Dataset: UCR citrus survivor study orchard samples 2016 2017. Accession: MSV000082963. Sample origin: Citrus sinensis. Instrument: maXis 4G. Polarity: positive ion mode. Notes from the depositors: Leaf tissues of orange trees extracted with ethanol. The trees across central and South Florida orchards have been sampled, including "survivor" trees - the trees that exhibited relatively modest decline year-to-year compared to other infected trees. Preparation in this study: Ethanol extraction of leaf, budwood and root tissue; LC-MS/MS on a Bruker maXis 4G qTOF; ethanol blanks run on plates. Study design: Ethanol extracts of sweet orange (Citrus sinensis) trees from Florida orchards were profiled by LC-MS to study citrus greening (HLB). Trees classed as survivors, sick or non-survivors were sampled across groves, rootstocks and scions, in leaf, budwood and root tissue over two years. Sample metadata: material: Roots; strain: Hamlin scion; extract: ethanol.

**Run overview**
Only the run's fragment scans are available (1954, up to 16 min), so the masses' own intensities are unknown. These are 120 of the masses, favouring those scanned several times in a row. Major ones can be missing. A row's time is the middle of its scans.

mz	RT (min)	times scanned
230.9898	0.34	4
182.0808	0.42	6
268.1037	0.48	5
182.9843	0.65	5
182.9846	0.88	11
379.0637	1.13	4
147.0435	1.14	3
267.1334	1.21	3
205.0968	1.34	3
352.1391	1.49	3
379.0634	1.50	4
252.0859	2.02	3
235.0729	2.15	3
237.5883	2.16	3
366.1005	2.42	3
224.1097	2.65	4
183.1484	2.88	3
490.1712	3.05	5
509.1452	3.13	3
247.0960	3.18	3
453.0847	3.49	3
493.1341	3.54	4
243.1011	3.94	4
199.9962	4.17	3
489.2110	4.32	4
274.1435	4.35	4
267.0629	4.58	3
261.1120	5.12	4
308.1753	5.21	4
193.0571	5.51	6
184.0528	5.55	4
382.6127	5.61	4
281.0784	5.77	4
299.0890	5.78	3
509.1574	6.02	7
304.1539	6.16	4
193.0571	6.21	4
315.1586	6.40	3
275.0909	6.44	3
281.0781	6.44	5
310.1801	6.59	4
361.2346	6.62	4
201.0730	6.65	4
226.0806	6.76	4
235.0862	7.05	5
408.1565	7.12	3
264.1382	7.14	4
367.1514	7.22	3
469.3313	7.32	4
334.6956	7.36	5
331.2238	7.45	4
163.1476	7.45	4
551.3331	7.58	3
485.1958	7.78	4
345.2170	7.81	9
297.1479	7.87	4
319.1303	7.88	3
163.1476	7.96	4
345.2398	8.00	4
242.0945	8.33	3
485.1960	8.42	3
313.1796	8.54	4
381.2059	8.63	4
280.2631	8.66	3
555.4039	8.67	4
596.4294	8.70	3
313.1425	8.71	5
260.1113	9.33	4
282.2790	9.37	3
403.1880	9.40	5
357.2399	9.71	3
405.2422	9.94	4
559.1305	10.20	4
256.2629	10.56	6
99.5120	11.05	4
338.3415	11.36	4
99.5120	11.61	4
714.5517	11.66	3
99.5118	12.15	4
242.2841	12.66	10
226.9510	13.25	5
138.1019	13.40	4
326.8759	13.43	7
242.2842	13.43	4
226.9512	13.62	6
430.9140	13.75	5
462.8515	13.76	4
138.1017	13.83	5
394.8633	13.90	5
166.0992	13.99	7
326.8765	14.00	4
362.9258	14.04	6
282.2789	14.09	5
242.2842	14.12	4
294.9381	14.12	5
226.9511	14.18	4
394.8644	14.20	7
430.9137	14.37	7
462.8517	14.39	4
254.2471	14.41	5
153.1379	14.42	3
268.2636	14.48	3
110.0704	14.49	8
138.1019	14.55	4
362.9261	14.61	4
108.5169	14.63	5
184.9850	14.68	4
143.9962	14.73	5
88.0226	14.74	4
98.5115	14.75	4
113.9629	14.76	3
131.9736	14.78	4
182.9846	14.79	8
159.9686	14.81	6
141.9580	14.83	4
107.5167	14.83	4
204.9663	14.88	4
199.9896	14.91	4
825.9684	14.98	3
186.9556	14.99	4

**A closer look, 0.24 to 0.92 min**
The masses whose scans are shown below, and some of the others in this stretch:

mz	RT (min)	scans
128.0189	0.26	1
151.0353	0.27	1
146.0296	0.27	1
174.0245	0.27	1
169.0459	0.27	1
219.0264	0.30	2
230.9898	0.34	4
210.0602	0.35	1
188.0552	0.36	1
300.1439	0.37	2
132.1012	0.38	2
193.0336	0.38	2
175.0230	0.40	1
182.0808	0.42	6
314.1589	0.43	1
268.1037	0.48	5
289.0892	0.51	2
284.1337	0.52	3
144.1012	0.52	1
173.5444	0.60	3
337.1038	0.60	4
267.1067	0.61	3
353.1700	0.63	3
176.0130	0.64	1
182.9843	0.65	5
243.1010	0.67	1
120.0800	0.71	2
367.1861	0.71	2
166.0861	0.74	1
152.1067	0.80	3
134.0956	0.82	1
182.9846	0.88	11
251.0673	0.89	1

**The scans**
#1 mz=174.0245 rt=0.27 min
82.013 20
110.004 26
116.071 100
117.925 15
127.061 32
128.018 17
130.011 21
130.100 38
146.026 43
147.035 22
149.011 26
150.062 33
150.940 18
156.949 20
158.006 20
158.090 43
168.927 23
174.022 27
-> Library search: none. No confident formula. Precursor loses CH2O2 to 128.018.

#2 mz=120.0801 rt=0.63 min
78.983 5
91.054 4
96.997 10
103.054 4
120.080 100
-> Best ion formula, uncertain: C8H10N+.

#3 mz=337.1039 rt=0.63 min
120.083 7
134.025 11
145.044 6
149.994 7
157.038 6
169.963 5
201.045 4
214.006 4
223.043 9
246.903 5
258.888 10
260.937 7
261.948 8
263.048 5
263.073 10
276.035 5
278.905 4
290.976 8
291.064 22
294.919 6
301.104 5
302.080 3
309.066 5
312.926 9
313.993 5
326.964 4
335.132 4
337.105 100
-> Best ion formula, uncertain: C18H18NaO5+. Another ion of the same compound would help confirm this.

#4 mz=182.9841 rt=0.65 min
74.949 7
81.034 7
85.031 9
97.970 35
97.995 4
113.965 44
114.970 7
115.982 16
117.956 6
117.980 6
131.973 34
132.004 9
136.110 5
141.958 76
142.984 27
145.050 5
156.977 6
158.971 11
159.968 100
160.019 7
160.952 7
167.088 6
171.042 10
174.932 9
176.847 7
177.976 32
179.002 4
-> Likely inorganic or metal-containing ion. (p = 0.80)

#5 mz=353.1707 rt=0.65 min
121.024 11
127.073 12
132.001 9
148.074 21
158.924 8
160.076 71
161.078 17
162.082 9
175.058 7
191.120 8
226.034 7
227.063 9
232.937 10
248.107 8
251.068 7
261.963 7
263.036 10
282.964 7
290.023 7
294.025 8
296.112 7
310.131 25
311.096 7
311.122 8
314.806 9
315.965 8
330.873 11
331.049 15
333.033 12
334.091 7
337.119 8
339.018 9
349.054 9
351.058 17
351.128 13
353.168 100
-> Best ion formula, uncertain: C17H25N2O6+. This scan alone may not settle the call.

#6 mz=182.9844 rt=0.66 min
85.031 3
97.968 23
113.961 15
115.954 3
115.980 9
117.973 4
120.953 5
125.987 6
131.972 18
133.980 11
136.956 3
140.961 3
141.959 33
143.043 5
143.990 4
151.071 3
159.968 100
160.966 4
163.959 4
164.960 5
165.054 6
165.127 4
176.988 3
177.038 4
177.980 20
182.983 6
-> Likely inorganic or metal-containing ion. (p = 0.80)

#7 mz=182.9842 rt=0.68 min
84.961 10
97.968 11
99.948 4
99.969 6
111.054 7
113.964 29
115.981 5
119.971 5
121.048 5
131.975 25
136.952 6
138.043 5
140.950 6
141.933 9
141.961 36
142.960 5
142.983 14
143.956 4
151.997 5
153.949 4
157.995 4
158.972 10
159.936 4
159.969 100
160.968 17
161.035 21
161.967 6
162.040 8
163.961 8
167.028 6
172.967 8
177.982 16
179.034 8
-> Likely inorganic or metal-containing ion. (p = 0.80)

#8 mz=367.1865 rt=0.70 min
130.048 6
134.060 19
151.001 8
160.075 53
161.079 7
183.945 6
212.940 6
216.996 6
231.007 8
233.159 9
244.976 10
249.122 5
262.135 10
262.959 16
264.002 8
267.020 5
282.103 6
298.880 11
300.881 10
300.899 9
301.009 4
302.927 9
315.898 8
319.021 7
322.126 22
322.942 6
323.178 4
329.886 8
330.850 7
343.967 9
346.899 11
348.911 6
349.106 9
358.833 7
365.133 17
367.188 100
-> Best ion formula, uncertain: C18H27N2O6+.

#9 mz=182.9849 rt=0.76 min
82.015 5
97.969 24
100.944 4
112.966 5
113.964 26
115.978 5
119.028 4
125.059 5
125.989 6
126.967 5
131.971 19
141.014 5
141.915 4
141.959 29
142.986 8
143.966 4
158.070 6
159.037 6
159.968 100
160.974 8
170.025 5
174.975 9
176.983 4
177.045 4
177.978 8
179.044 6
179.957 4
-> Likely inorganic or metal-containing ion. (p = 0.80)

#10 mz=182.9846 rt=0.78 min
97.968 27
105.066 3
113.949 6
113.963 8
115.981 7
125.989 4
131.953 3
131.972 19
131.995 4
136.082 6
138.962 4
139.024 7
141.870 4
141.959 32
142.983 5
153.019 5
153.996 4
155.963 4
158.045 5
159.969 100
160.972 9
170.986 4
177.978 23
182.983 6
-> Likely inorganic or metal-containing ion. (p = 0.80)

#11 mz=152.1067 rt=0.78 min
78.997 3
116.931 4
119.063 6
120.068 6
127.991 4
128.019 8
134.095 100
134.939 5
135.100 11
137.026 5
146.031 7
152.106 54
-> C9H14NO+; most likely C9H13NO as [M+H]+. No structure assigned. This scan alone may not settle the call. (p = 0.91).
Fragment ions: 152.106 = C9H14NO+ precursor; 134.095 = C9H12N+ (H2O lost)
Ranked candidates for C9H13NO [M+H]+: Halostachine, CNCC(O)c1ccccc1 (18%); 5-ethyl-2-pyridineethanol, CCc1ccc(CCO)nc1 (5%); Cathine, CC(N)C(O)c1ccccc1 (4%); not listed (73%)

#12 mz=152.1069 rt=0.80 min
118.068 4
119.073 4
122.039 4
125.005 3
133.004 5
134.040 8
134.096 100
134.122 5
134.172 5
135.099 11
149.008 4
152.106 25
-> C9H14NO+; most likely C9H13NO as [M+H]+. No structure assigned. This scan alone may not settle the call. (p = 0.77).
Fragment ions: 152.106 = C9H14NO+ precursor; 134.096 = C9H12N+ (H2O lost)

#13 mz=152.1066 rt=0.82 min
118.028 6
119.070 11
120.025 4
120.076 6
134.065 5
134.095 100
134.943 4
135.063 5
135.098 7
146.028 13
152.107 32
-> C9H14NO+; most likely C9H13NO as [M+H]+. No structure assigned. This scan alone may not settle the call. (p = 0.91).
Fragment ions: 152.107 = C9H14NO+ precursor; 134.095 = C9H12N+ (H2O lost)
Ranked candidates for C9H13NO [M+H]+: Halostachine, CNCC(O)c1ccccc1 (18%); 5-ethyl-2-pyridineethanol, CCc1ccc(CCO)nc1 (5%); Cathine, CC(N)C(O)c1ccccc1 (4%); not listed (73%)

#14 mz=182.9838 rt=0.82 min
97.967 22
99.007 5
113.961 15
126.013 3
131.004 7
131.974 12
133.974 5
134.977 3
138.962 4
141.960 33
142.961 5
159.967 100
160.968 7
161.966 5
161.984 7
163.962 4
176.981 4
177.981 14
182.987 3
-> Likely inorganic or metal-containing ion. (p = 0.80)

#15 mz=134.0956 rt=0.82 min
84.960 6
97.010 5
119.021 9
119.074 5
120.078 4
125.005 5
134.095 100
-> Best ion formula, uncertain: C9H12N+.

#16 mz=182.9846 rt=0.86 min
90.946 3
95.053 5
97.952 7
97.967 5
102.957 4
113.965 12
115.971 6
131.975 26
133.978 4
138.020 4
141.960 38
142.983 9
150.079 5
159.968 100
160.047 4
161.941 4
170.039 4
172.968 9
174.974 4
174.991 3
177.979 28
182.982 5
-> Likely inorganic or metal-containing ion. (p = 0.80)

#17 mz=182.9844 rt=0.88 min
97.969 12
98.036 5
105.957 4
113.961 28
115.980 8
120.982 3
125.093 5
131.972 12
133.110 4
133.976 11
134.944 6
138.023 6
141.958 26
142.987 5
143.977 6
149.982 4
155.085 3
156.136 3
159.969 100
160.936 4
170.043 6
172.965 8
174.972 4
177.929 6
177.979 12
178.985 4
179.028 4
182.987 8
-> Likely inorganic or metal-containing ion. (p = 0.80)

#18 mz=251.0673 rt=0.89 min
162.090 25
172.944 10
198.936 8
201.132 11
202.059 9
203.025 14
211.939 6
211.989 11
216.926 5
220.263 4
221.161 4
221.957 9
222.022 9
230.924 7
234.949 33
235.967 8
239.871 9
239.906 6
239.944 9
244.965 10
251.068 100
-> Best ion formula, uncertain: C14H12NaO3+. Another ion of the same compound would help confirm this. Some main peaks are unassigned, so the spectrum may be mixed.

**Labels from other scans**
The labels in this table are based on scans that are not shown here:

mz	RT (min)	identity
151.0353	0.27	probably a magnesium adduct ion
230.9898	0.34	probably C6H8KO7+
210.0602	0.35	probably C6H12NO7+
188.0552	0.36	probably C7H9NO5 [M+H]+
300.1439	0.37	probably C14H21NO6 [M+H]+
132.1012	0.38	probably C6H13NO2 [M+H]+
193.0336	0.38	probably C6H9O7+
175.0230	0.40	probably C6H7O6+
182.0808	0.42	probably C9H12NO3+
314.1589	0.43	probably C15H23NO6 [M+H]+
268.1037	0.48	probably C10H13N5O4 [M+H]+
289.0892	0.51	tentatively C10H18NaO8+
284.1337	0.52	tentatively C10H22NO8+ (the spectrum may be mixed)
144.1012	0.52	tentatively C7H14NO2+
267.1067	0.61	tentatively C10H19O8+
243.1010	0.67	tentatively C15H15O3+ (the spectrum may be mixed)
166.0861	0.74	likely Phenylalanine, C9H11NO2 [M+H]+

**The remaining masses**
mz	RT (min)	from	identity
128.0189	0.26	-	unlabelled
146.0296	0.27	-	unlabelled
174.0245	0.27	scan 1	unlabelled
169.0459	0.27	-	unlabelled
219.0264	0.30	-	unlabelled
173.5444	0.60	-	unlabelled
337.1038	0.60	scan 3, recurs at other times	tentatively C18H18NaO5+ (perhaps background, or a peak's tail)
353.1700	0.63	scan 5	tentatively C17H25N2O6+
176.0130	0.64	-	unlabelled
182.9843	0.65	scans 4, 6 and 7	probably an inorganic or metal-containing ion
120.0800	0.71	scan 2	tentatively C8H10N+
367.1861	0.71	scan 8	tentatively C18H27N2O6+
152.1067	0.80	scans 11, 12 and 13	probably C9H13NO [M+H]+
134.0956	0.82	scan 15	tentatively C9H12N+
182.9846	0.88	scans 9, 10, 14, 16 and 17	probably an inorganic or metal-containing ion
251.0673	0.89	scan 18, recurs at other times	tentatively C14H12NaO3+ (the spectrum may be mixed) (perhaps background, or a peak's tail)